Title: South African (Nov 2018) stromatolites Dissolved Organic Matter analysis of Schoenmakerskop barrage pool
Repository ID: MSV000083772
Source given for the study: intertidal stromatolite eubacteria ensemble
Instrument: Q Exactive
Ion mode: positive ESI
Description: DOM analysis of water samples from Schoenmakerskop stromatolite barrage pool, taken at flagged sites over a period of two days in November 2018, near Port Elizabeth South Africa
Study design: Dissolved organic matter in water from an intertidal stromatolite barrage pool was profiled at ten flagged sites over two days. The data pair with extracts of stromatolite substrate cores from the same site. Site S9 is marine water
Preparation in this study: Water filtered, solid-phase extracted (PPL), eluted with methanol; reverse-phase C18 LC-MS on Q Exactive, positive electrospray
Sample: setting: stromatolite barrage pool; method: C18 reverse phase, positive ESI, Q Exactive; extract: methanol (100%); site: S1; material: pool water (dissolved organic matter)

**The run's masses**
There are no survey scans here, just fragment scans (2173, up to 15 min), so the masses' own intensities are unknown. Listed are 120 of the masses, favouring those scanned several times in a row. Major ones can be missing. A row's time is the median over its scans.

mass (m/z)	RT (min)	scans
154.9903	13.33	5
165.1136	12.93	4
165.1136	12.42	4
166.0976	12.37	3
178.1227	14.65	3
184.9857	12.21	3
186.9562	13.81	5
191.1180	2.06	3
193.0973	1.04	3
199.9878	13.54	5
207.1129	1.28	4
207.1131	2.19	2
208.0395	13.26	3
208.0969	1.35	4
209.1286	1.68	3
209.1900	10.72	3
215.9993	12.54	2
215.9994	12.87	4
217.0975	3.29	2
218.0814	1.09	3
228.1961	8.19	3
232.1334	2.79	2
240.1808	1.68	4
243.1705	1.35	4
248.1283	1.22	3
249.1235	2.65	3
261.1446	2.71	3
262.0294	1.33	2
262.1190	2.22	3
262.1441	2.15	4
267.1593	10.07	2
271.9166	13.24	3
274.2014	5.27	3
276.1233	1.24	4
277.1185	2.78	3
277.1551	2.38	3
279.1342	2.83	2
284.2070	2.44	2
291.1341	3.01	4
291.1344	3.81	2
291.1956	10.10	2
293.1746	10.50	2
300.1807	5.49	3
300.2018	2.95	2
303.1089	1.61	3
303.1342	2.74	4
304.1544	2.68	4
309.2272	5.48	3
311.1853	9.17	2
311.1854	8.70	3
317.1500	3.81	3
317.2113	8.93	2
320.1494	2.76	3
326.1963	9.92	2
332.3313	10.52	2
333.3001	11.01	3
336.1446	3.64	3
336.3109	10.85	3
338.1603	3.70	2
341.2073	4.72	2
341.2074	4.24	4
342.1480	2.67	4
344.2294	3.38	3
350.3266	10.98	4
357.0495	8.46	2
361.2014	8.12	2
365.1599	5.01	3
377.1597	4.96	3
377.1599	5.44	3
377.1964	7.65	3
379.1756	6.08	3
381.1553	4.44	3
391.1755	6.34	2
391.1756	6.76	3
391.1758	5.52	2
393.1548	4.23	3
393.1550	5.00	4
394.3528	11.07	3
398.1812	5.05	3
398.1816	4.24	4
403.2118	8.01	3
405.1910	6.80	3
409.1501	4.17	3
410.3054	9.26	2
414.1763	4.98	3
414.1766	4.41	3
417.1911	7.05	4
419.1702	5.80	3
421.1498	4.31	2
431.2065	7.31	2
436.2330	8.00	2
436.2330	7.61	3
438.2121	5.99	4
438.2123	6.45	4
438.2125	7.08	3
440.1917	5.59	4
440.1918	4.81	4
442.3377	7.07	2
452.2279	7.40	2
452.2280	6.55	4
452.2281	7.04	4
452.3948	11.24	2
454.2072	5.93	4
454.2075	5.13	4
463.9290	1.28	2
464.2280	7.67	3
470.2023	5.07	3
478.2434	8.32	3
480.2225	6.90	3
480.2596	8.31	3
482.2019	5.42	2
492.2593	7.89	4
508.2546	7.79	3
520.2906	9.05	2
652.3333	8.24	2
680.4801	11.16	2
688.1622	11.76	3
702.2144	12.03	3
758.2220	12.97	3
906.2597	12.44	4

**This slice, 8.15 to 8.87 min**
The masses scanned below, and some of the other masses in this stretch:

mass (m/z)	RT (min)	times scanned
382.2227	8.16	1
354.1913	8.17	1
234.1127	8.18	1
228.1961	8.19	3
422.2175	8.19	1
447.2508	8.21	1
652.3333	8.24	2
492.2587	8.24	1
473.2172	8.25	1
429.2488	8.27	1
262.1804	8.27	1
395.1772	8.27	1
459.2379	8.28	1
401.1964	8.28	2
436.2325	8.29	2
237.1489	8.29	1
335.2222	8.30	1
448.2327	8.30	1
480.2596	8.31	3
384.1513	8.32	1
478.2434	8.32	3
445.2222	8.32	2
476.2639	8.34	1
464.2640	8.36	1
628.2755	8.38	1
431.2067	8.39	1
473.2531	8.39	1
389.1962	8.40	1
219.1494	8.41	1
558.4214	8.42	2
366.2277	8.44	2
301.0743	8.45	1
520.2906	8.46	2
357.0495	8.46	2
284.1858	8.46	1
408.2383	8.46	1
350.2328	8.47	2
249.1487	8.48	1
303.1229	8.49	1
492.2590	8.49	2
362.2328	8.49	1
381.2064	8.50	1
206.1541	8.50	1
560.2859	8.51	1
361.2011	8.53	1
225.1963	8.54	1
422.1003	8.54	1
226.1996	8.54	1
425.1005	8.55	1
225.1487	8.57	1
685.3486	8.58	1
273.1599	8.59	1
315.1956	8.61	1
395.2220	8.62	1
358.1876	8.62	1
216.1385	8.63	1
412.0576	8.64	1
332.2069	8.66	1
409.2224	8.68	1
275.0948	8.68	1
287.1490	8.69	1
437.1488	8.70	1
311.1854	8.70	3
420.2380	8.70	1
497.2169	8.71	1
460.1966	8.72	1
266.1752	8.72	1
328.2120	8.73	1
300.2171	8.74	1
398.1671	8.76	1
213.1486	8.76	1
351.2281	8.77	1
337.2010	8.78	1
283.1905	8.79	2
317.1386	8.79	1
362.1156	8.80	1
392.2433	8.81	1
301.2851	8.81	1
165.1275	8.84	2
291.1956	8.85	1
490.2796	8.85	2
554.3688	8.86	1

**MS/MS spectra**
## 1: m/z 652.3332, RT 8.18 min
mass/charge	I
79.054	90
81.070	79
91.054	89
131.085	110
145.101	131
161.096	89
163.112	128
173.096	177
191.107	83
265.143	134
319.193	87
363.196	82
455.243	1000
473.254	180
Ion C33H50NO12+, likely [M+NH4]+ of C33H46O12; structure open. Estimated probability 0.79.
Peak assignments: m/z 79.054 C6H7+; m/z 81.070 C6H9+; m/z 91.054 C7H7+; m/z 131.085 C10H11+; m/z 145.101 C11H13+; m/z 161.096 C11H13O+; m/z 163.112 C11H15O+; m/z 173.096 C12H13O+; m/z 191.107 C12H15O2+; m/z 265.143 C15H21O4+; m/z 455.243 C27H35O6+; m/z 473.254 C27H37O7+

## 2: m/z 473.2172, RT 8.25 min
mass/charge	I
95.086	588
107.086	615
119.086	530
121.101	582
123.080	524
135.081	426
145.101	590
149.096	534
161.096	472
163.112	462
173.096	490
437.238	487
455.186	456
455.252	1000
Composition C26H33O8+; not identified further. Estimated probability 0.99.
Peak assignments: m/z 95.086 C7H11+; m/z 107.086 C8H11+; m/z 119.086 C9H11+; m/z 121.101 C9H13+; m/z 123.080 C8H11O+; m/z 135.081 C9H11O+; m/z 145.101 C11H13+; m/z 149.096 C10H13O+; m/z 161.096 C11H13O+; m/z 163.112 C11H15O+; m/z 173.096 C12H13O+

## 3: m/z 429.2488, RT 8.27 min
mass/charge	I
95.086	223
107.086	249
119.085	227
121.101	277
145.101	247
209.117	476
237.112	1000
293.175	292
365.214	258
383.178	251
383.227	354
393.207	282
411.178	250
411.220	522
Ion formula probably C22H37O8+. Estimated probability 0.60.
Peak assignments: m/z 95.086 C7H11+; m/z 107.086 C8H11+; m/z 119.085 C9H11+; m/z 121.101 C9H13+; m/z 145.101 C11H13+; m/z 209.117 C12H17O3+; m/z 237.112 C13H17O4+; m/z 293.175 C17H25O4+

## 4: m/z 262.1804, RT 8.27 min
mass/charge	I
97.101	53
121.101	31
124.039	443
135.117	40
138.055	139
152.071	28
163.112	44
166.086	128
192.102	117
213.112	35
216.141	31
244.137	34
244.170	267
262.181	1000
The ion is best explained as C16H24NO2+.
Peak assignments: m/z 97.101 C7H13+; m/z 121.101 C9H13+; m/z 124.039 C6H6NO2+; m/z 135.117 C10H15+; m/z 138.055 C7H8NO2+; m/z 152.071 C8H10NO2+; m/z 163.112 C11H15O+ (C5H9NO lost); m/z 166.086 C9H12NO2+ (C7H12 lost); m/z 192.102 C11H14NO2+ (C5H10 lost); m/z 244.170 C16H22NO+ (H2O lost); m/z 262.181 precursor

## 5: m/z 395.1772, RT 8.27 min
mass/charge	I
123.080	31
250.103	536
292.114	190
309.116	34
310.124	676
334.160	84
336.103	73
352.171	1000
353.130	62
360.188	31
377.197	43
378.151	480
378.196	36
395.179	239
Ion C23H24FN2O3+, likely [M+H]+ of C23H23FN2O3; structure open. Estimated probability 0.99.
Peak assignments: m/z 250.103 C17H13FN+; m/z 292.114 C19H15FNO+; m/z 310.124 C19H17FNO2+ (C4H7NO lost); m/z 334.160 C22H21FNO+ (CH3NO2 lost); m/z 336.103 C20H15FNO3+ (C3H9N lost); m/z 352.171 C22H23FNO2+ (HNCO lost); m/z 353.130 C20H18FN2O3+ (C3H6 lost); m/z 378.151 C23H21FNO3+ (NH3 lost); m/z 395.179 precursor

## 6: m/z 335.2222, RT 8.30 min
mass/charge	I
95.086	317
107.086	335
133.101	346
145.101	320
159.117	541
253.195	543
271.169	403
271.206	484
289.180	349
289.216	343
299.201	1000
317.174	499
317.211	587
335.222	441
Composition C20H31O4+; not identified further. Estimated probability 0.99.
Peak assignments: m/z 95.086 C7H11+; m/z 107.086 C8H11+; m/z 133.101 C10H13+; m/z 145.101 C11H13+; m/z 159.117 C12H15+; m/z 253.195 C19H25+; m/z 271.169 C18H23O2+; m/z 271.206 C19H27O+ (CH2O2 + H2O lost); m/z 289.180 C18H25O3+ (C2H6O lost); m/z 289.216 C19H29O2+ (CH2O2 lost); m/z 299.201 C20H27O2+ (2 H2O lost); m/z 317.211 C20H29O3+ (H2O lost); m/z 335.222 precursor

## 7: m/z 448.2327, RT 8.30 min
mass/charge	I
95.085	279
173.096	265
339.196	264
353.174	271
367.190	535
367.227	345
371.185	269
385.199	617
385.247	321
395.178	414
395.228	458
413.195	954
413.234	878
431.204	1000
Ion C24H34NO7+, likely [M+NH4]+ of C24H30O7; structure open. Estimated probability 0.77.
Peak assignments: m/z 95.085 C7H11+; m/z 173.096 C12H13O+; m/z 339.196 C22H27O3+; m/z 353.174 C22H25O4+; m/z 367.190 C23H27O4+; m/z 371.185 C22H27O5+ (C2H7NO2 lost); m/z 413.195 C24H29O6+ (H2O + NH3 lost)

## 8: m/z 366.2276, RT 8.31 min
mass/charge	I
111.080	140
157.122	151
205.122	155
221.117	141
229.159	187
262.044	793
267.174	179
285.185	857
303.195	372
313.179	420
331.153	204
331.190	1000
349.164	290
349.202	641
Ion C20H32NO5+, likely [M+NH4]+ of C20H28O5; structure open. Estimated probability 0.96.
Peak assignments: m/z 111.080 C7H11O+; m/z 157.122 C9H17O2+; m/z 205.122 C13H17O2+; m/z 221.117 C13H17O3+; m/z 229.159 C16H21O+; m/z 267.174 C19H23O+; m/z 285.185 C19H25O2+; m/z 303.195 C19H27O3+ (CH5NO2 lost); m/z 313.179 C20H25O3+ (2 H2O + NH3 lost); m/z 331.190 C20H27O4+ (H2O + NH3 lost); m/z 349.202 C20H29O5+ (NH3 lost)

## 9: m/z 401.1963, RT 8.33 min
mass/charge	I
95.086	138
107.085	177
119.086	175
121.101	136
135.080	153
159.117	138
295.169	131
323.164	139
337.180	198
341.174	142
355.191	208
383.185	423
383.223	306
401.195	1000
Ion C23H29O6+, likely [M+H]+ of C23H28O6; structure open. Estimated probability 0.82.
Peak assignments: m/z 95.086 C7H11+; m/z 107.085 C8H11+; m/z 119.086 C9H11+; m/z 121.101 C9H13+; m/z 135.080 C9H11O+; m/z 159.117 C12H15+; m/z 295.169 C20H23O2+; m/z 323.164 C21H23O3+ (C2H6O3 lost); m/z 337.180 C22H25O3+ (CH2O2 + H2O lost); m/z 341.174 C21H25O4+ (C2H4O2 lost); m/z 355.191 C22H27O4+ (CH2O2 lost); m/z 383.185 C23H27O5+ (H2O lost); m/z 401.195 precursor

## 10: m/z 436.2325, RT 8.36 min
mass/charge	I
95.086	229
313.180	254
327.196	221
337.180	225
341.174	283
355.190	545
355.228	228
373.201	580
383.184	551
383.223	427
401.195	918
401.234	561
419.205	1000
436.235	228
Ion C23H34NO7+, likely [M+NH4]+ of C23H30O7; structure open. Estimated probability 0.93.
Peak assignments: m/z 95.086 C7H11+; m/z 313.180 C20H25O3+; m/z 327.196 C21H27O3+; m/z 337.180 C22H25O3+; m/z 341.174 C21H25O4+; m/z 355.190 C22H27O4+; m/z 373.201 C22H29O5+ (CH5NO2 lost); m/z 383.184 C23H27O5+ (2 H2O + NH3 lost); m/z 401.195 C23H29O6+ (H2O + NH3 lost); m/z 419.205 C23H31O7+ (NH3 lost); m/z 436.235 precursor

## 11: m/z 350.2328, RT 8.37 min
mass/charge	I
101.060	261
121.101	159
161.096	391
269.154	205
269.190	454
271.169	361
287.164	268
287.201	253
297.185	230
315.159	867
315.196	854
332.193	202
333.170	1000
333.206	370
Composition C20H32NO4+; not identified further. Another ion of the same compound would help confirm this. Estimated probability 0.95.
Peak assignments: m/z 101.060 C5H9O2+; m/z 121.101 C9H13+; m/z 161.096 C11H13O+; m/z 269.154 C18H21O2+; m/z 269.190 C19H25O+; m/z 271.169 C18H23O2+; m/z 287.164 C18H23O3+; m/z 287.201 C19H27O2+ (CH5NO2 lost); m/z 297.185 C20H25O2+ (2 H2O + NH3 lost); m/z 315.196 C20H27O3+ (H2O + NH3 lost); m/z 333.206 C20H29O4+ (NH3 lost)

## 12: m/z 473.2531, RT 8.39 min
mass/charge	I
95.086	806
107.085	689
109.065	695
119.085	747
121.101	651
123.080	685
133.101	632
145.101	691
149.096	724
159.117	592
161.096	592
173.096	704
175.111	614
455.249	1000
Ion formula probably C27H37O7+. A better scan would help confirm this. Estimated probability 0.87.
Peak assignments: m/z 95.086 C7H11+; m/z 107.085 C8H11+; m/z 109.065 C7H9O+; m/z 119.085 C9H11+; m/z 121.101 C9H13+; m/z 123.080 C8H11O+; m/z 133.101 C10H13+; m/z 145.101 C11H13+; m/z 149.096 C10H13O+; m/z 159.117 C12H15+; m/z 161.096 C11H13O+; m/z 173.096 C12H13O+; m/z 175.111 C12H15O+

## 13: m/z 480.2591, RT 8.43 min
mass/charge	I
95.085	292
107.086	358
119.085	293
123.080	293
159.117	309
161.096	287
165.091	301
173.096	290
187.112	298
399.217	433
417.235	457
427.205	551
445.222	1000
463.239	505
Composition C25H38NO8+; not identified further. Estimated probability 0.98.
Peak assignments: m/z 95.085 C7H11+; m/z 107.086 C8H11+; m/z 119.085 C9H11+; m/z 123.080 C8H11O+; m/z 159.117 C12H15+; m/z 161.096 C11H13O+; m/z 165.091 C10H13O2+; m/z 173.096 C12H13O+; m/z 187.112 C13H15O+; m/z 399.217 C24H31O5+; m/z 417.235 C20H35NO8+•; m/z 445.222 C25H33O7+ (H2O + NH3 lost)

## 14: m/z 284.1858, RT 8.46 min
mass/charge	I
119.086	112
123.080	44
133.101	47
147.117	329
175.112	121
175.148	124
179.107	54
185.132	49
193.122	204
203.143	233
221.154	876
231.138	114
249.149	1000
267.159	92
Composition C15H26NO4+; not identified further. Estimated probability 1.00.
Peak assignments: m/z 119.086 C9H11+; m/z 123.080 C8H11O+; m/z 133.101 C10H13+; m/z 147.117 C11H15+; m/z 175.112 C12H15O+; m/z 175.148 C13H19+; m/z 179.107 C11H15O2+; m/z 185.132 C14H17+; m/z 193.122 C12H17O2+ (C3H9NO2 lost); m/z 203.143 C14H19O+; m/z 221.154 C14H21O2+ (CH5NO2 lost); m/z 231.138 C15H19O2+ (2 H2O + NH3 lost); m/z 249.149 C15H21O3+ (H2O + NH3 lost); m/z 267.159 C15H23O4+ (NH3 lost)

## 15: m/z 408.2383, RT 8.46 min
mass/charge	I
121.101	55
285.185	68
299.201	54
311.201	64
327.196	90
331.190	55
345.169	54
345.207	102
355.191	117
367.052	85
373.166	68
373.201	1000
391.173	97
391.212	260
Ion C22H34NO6+, likely [M+NH4]+ of C22H30O6; structure open. Estimated probability 0.99.
Peak assignments: m/z 121.101 C9H13+; m/z 285.185 C19H25O2+; m/z 299.201 C20H27O2+; m/z 311.201 C21H27O2+; m/z 327.196 C21H27O3+; m/z 331.190 C20H27O4+ (C2H7NO2 lost); m/z 345.169 C20H25O5+; m/z 345.207 C21H29O4+ (CH5NO2 lost); m/z 355.191 C22H27O4+ (2 H2O + NH3 lost); m/z 373.201 C22H29O5+ (H2O + NH3 lost); m/z 391.212 C22H31O6+ (NH3 lost)

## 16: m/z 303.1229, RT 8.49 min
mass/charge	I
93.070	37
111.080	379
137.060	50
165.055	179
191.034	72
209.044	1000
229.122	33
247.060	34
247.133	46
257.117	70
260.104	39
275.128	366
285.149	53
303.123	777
Composition C17H19O5+; not identified further. Estimated probability 0.99.
Peak assignments: m/z 111.080 C7H11O+; m/z 137.060 C8H9O2+; m/z 165.055 C9H9O3+; m/z 191.034 C10H7O4+; m/z 209.044 C10H9O5+ (C7H10 lost); m/z 247.133 C15H19O3+ (C2O2 lost); m/z 257.117 C16H17O3+ (CH2O2 lost); m/z 275.128 C16H19O4+ (CO lost); m/z 303.123 precursor

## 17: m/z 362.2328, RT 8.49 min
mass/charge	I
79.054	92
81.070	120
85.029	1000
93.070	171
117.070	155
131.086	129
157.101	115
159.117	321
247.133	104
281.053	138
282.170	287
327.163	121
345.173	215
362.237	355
Composition C21H32NO4+; not identified further. Estimated probability 1.00.
Peak assignments: m/z 79.054 C6H7+; m/z 81.070 C6H9+; m/z 85.029 C4H5O2+; m/z 93.070 C7H9+; m/z 117.070 C9H9+; m/z 131.086 C10H11+; m/z 157.101 C12H13+; m/z 159.117 C12H15+; m/z 247.133 C15H19O3+; m/z 282.170 C15H24NO4+ (C6H8 lost)

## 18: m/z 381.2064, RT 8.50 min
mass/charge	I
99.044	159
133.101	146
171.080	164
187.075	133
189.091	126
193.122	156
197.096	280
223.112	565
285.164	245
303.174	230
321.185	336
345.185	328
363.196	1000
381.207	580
Composition C24H29O4+; not identified further. Estimated probability 0.98.
Peak assignments: m/z 99.044 C5H7O2+; m/z 133.101 C10H13+; m/z 171.080 C12H11O+; m/z 187.075 C12H11O2+; m/z 189.091 C12H13O2+; m/z 193.122 C12H17O2+; m/z 197.096 C14H13O+; m/z 223.112 C16H15O+; m/z 285.164 C22H21+; m/z 303.174 C22H23O+ (C2H6O3 lost); m/z 321.185 C22H25O2+ (C2H4O2 lost); m/z 345.185 C24H25O2+ (2 H2O lost); m/z 363.196 C24H27O3+ (H2O lost); m/z 381.207 precursor

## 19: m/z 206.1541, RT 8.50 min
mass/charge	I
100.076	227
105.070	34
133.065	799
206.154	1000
Ion C13H20NO+, likely [M+H]+ of C13H19NO; structure open. Estimated probability 0.99.
Peak assignments: m/z 100.076 C5H10NO+; m/z 105.070 C8H9+; m/z 133.065 C9H9O+ (C4H11N lost); m/z 206.154 precursor

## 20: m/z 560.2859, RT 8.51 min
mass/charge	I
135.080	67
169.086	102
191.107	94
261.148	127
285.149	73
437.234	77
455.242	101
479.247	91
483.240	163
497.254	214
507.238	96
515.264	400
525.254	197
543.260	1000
Ion C30H42NO9+, likely [M+NH4]+ of C30H38O9; structure open. Estimated probability 0.97.
Peak assignments: m/z 135.080 C9H11O+; m/z 169.086 C9H13O3+; m/z 191.107 C12H15O2+; m/z 261.148 C16H21O3+; m/z 285.149 C18H21O3+; m/z 455.242 C27H35O6+; m/z 497.254 C29H37O7+ (CH5NO2 lost); m/z 507.238 C30H35O7+ (2 H2O + NH3 lost); m/z 515.264 C29H39O8+ (CH3NO lost); m/z 543.260 C30H39O9+ (NH3 lost)

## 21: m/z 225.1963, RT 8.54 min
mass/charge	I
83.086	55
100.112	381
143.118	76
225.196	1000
C13H24N2O, seen as [M+H]+; assigned to Dicyclohexylurea, O=C(NC1CCCCC1)NC1CCCCC1. Estimated probability 0.98.
Peak assignments: m/z 83.086 C6H11+ (piece *C1CCCCC1); m/z 100.112 C6H14N+ (piece *NC1CCCCC1); m/z 143.118 C7H15N2O+ (piece *NC(=O)NC1CCCCC1); m/z 225.196 precursor
Chance of each structure for C13H24N2O [M+H]+: 98% Dicyclohexylurea, O=C(NC1CCCCC1)NC1CCCCC1; 2% none of these

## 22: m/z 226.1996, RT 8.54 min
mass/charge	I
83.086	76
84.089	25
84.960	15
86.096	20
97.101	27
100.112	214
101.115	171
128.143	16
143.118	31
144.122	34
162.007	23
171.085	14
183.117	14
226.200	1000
C13H24N2O, seen as [M+H]+; assigned to Dicyclohexylurea, O=C(NC1CCCCC1)NC1CCCCC1. The selected precursor is its M+1 isotope peak. Estimated probability 0.91.

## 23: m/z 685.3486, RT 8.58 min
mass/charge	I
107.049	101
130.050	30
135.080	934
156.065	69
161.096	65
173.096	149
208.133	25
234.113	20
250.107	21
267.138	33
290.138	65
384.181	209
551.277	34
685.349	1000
Ion C40H49N2O8+, likely [M+H]+ of C40H48N2O8; structure open. Estimated probability 0.89. Likely class: Benzene and substituted derivatives.
Peak assignments: m/z 107.049 C7H7O+; m/z 135.080 C9H11O+; m/z 156.065 C7H10NO3+; m/z 161.096 C11H13O+; m/z 173.096 C12H13O+; m/z 290.138 C16H20NO4+; m/z 384.181 C22H26NO5+; m/z 685.349 precursor
Chance of each structure for C40H48N2O8 [M+H]+: 22% CC(C)(c1ccc(O)cc1)c1ccc(OCC(O)CNC(=O)CCC(=O)NCC(O)COc2ccc(C(C)(C)c3ccc(O)cc3)cc2)cc1 (in silico); 78% none of these

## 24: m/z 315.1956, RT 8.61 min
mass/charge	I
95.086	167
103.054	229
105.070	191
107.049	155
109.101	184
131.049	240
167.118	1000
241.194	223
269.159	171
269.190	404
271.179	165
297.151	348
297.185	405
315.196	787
Composition C20H27O3+; not identified further. Estimated probability 1.00.
Peak assignments: m/z 95.086 C7H11+; m/z 103.054 C8H7+; m/z 105.070 C8H9+; m/z 107.049 C7H7O+; m/z 109.101 C8H13+; m/z 131.049 C9H7O+; m/z 269.190 C19H25O+ (CH2O2 lost); m/z 297.185 C20H25O2+ (H2O lost); m/z 315.196 precursor

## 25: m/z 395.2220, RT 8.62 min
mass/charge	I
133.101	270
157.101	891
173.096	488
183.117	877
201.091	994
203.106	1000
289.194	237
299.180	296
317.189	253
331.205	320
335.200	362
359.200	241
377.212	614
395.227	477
Composition C25H31O4+; not identified further. Estimated probability 0.99.
Peak assignments: m/z 133.101 C10H13+; m/z 157.101 C12H13+; m/z 173.096 C12H13O+; m/z 183.117 C14H15+; m/z 201.091 C13H13O2+; m/z 203.106 C13H15O2+; m/z 289.194 C22H25+; m/z 299.180 C23H23+; m/z 317.189 C23H25O+ (C2H6O3 lost); m/z 331.205 C24H27O+ (CH2O2 + H2O lost); m/z 335.200 C23H27O2+ (C2H4O2 lost); m/z 359.200 C25H27O2+ (2 H2O lost); m/z 377.212 C25H29O3+ (H2O lost)

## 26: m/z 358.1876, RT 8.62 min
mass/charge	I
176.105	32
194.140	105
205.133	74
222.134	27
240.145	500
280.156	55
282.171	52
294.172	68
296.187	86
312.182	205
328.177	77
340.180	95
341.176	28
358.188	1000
Ion C18H24N5O3+, likely [M+H]+ of C18H23N5O3; structure open. Estimated probability 0.76.
Peak assignments: m/z 194.140 C9H16N5+; m/z 205.133 C12H17N2O+; m/z 222.134 C10H16N5O+; m/z 240.145 C10H18N5O2+; m/z 280.156 C16H18N5+ (C2H6O3 lost); m/z 282.171 C16H20N5+ (C2H4O3 lost); m/z 294.172 C17H20N5+ (CH2O2 + H2O lost); m/z 296.187 C17H22N5+ (CH2O3 lost); m/z 312.182 C17H22N5O+ (CH2O2 lost); m/z 328.177 C17H22N5O2+ (CH2O lost); m/z 358.188 precursor

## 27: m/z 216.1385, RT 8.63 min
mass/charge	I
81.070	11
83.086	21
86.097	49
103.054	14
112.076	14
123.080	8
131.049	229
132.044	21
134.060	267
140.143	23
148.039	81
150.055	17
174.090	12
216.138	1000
Ion C14H18NO+, likely [M+H]+ of C14H17NO; structure open. Estimated probability 0.91.
Peak assignments: m/z 81.070 C6H9+; m/z 83.086 C6H11+; m/z 86.097 C5H12N+; m/z 103.054 C8H7+; m/z 112.076 C6H10NO+; m/z 131.049 C9H7O+ (C5H11N lost); m/z 132.044 C8H6NO+ (C6H12 lost); m/z 134.060 C8H8NO+ (C6H10 lost); m/z 174.090 C11H12NO+ (C3H6 lost); m/z 216.138 precursor
Chance of each structure for C14H17NO [M+H]+: 46% N-Cinnamoylpiperidine, O=C(C=Cc1ccccc1)N1CCCCC1; 54% none of these

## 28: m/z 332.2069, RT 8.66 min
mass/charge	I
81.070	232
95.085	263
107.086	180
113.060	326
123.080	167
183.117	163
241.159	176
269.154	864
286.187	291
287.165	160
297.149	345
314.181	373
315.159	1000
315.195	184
Ion formula probably C16H30NO6+. Another ion of the same compound would help confirm this.

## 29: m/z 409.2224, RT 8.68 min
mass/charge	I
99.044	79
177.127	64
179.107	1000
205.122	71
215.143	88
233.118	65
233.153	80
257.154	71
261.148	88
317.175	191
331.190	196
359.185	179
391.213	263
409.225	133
Composition C22H33O7+; not identified further. Estimated probability 0.93.
Peak assignments: m/z 99.044 C5H7O2+; m/z 177.127 C12H17O+; m/z 179.107 C11H15O2+; m/z 205.122 C13H17O2+; m/z 215.143 C15H19O+; m/z 233.118 C14H17O3+; m/z 233.153 C15H21O2+; m/z 257.154 C17H21O2+; m/z 261.148 C16H21O3+; m/z 317.175 C19H25O4+ (C3H8O3 lost); m/z 331.190 C20H27O4+ (C2H6O3 lost); m/z 359.185 C21H27O5+; m/z 409.225 precursor

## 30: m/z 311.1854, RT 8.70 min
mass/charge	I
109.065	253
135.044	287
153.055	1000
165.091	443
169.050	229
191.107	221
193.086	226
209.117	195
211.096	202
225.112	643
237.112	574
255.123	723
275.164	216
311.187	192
Composition C17H27O5+; not identified further. Estimated probability 0.99.
Peak assignments: m/z 109.065 C7H9O+; m/z 135.044 C8H7O2+; m/z 153.055 C8H9O3+; m/z 165.091 C10H13O2+; m/z 169.050 C8H9O4+; m/z 191.107 C12H15O2+; m/z 193.086 C11H13O3+; m/z 209.117 C12H17O3+; m/z 211.096 C11H15O4+; m/z 225.112 C12H17O4+ (C5H10O lost); m/z 237.112 C13H17O4+ (C4H10O lost); m/z 255.123 C13H19O5+ (C4H8 lost); m/z 275.164 C17H23O3+ (2 H2O lost); m/z 311.187 precursor

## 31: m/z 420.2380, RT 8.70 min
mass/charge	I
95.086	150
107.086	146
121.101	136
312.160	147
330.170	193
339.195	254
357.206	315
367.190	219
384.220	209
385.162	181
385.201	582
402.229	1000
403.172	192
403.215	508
Ion C23H34NO6+, likely [M+NH4]+ of C23H30O6; structure open. Estimated probability 0.94.
Peak assignments: m/z 95.086 C7H11+; m/z 107.086 C8H11+; m/z 121.101 C9H13+; m/z 330.170 C19H24NO4+ (C4H10O2 lost); m/z 339.195 C22H27O3+; m/z 357.206 C22H29O4+ (CH5NO2 lost); m/z 367.190 C23H27O4+ (2 H2O + NH3 lost); m/z 385.201 C23H29O5+ (H2O + NH3 lost)

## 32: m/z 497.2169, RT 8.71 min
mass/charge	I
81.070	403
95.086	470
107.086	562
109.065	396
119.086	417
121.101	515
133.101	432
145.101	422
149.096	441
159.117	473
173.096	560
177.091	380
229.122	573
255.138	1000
Level 4: C28H33O8+.
Peak assignments: m/z 81.070 C6H9+; m/z 95.086 C7H11+; m/z 107.086 C8H11+; m/z 109.065 C7H9O+; m/z 119.086 C9H11+; m/z 121.101 C9H13+; m/z 133.101 C10H13+; m/z 145.101 C11H13+; m/z 149.096 C10H13O+; m/z 159.117 C12H15+; m/z 173.096 C12H13O+; m/z 177.091 C11H13O2+; m/z 229.122 C15H17O2+; m/z 255.138 C17H19O2+

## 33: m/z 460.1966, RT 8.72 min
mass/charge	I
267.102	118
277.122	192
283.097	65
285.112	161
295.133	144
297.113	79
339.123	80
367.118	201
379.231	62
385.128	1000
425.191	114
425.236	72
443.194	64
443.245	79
Ion C24H30NO8+, likely [M+NH4]+ of C24H26O8; structure open. Estimated probability 0.98.
Peak assignments: m/z 267.102 C17H15O3+; m/z 277.122 C19H17O2+; m/z 283.097 C17H15O4+; m/z 285.112 C17H17O4+; m/z 295.133 C19H19O3+; m/z 339.123 C20H19O5+; m/z 367.118 C21H19O6+; m/z 385.128 C21H21O7+ (C3H9NO lost)
Chance of each structure for C24H26O8 [M+NH4]+: 10% berkeleyacetal C, CC1OC2OC(=O)C3(C)CC4C5(CO5)C5=CC(=O)OC(C)(C)C5=CC(=O)C4(C)C(C1=O)C23; 90% none of these

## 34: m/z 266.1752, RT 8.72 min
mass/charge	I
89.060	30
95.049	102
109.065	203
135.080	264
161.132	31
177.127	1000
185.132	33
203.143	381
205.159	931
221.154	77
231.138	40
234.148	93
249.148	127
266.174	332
Ion C15H24NO3+, likely [M+NH4]+ of C15H20O3; structure open. Estimated probability 0.83.
Peak assignments: m/z 95.049 C6H7O+; m/z 109.065 C7H9O+; m/z 135.080 C9H11O+; m/z 177.127 C12H17O+ (C3H7NO2 lost); m/z 203.143 C14H19O+ (CH5NO2 lost); m/z 205.159 C14H21O+ (CH3NO2 lost); m/z 221.154 C14H21O2+ (CH3NO lost); m/z 234.148 C14H20NO2+ (CH4O lost); m/z 249.148 C15H21O3+ (NH3 lost); m/z 266.174 precursor

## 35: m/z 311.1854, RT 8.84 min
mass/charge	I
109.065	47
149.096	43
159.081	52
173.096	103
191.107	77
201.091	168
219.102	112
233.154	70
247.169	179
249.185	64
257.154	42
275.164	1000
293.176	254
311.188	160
Ion C17H27O5+, likely [M+H]+ of C17H26O5; structure open. Estimated probability 0.86.
Peak assignments: m/z 109.065 C7H9O+; m/z 149.096 C10H13O+; m/z 159.081 C11H11O+; m/z 191.107 C12H15O2+; m/z 233.154 C15H21O2+ (C2H6O3 lost); m/z 247.169 C16H23O2+ (CH2O2 + H2O lost); m/z 249.185 C16H25O2+ (CH2O3 lost); m/z 257.154 C17H21O2+ (3 H2O lost); m/z 275.164 C17H23O3+ (2 H2O lost); m/z 311.188 precursor

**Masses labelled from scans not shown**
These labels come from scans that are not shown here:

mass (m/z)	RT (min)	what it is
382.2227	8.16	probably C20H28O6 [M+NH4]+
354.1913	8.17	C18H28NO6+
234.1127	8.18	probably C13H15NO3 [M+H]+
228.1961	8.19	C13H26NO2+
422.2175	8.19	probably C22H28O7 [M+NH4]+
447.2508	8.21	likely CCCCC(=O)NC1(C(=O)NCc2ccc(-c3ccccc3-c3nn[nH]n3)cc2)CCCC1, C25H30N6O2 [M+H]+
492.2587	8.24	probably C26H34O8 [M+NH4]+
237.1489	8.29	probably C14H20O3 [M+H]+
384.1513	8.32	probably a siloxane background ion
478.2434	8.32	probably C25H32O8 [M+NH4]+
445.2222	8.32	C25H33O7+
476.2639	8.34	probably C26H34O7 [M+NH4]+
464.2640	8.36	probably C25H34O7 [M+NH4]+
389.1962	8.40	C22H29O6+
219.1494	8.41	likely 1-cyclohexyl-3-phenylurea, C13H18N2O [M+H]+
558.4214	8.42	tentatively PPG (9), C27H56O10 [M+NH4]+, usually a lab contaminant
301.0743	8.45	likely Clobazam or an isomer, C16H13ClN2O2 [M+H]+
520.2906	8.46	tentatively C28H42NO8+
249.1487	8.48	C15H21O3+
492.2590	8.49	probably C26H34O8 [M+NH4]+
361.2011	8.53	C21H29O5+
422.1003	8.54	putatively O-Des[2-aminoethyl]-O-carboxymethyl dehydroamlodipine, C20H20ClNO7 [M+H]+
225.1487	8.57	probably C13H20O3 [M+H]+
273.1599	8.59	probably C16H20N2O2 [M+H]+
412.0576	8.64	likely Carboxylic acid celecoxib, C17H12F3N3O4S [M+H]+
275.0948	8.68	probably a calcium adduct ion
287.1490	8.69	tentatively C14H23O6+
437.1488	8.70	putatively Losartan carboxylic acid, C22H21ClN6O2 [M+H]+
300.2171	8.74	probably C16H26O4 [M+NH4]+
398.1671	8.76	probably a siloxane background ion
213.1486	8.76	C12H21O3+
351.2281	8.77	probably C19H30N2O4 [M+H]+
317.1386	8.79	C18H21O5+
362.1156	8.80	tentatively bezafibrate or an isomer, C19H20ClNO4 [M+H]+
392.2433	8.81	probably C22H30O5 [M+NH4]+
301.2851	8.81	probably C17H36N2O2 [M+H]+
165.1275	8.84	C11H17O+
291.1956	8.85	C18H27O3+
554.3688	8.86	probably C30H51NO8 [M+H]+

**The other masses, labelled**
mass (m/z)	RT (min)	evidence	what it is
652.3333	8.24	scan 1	probably C33H46O12 [M+NH4]+
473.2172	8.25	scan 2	C26H33O8+
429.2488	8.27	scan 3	tentatively C22H37O8+
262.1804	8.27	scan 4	C16H24NO2+
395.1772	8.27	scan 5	probably C23H23FN2O3 [M+H]+
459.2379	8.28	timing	probably [M+H]+ of the molecule that gives 476.2639 (C26H34O7)
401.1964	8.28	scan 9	probably C23H28O6 [M+H]+
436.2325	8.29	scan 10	probably C23H30O7 [M+NH4]+
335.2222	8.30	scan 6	C20H31O4+
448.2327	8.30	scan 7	probably C24H30O7 [M+NH4]+
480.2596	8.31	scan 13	C25H38NO8+
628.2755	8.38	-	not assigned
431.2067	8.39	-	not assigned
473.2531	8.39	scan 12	tentatively C27H37O7+
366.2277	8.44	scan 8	probably C20H28O5 [M+NH4]+
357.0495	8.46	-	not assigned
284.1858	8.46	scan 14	C15H26NO4+
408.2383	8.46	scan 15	probably C22H30O6 [M+NH4]+
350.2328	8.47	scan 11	probably C20H32NO4+
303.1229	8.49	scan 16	C17H19O5+
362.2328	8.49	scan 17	C21H32NO4+
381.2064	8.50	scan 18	C24H29O4+
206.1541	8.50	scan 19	probably C13H19NO [M+H]+
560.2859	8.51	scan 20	probably C30H38O9 [M+NH4]+
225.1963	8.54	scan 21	Dicyclohexylurea, C13H24N2O [M+H]+, usually a lab contaminant
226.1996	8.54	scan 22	perhaps an isotope peak of C13H25N2O+
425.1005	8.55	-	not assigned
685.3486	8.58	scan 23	probably C40H48N2O8 [M+H]+
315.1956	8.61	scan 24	C20H27O3+
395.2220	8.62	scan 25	C25H31O4+
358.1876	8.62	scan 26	probably C18H23N5O3 [M+H]+
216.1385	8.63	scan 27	probably C14H17NO [M+H]+
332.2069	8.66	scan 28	tentatively C16H30NO6+
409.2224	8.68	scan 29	C22H33O7+
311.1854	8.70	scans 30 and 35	probably C17H26O5 [M+H]+
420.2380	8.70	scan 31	probably C23H30O6 [M+NH4]+
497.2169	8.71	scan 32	C28H33O8+
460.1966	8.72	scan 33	probably C24H26O8 [M+NH4]+
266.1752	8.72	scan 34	probably C15H20O3 [M+NH4]+
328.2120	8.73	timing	probably [M+NH4]+ of the molecule that gives 311.1854 (C17H26O5)
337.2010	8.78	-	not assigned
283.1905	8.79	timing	probably [M+H]+ of the molecule that gives 300.2171 (C16H26O4)
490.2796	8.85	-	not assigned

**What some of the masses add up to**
- At 8.34 min, 2 masses probably come from one molecule, C26H34O7: 476.2639 [M+NH4]+ and 459.2379 [M+H]+.
- At 8.70 min, 2 masses probably come from one molecule, C17H26O5: 311.1854 [M+H]+ and 328.2120 [M+NH4]+.
- At 8.74 min, 2 masses probably come from one molecule, C16H26O4: 300.2171 [M+NH4]+ and 283.1905 [M+H]+.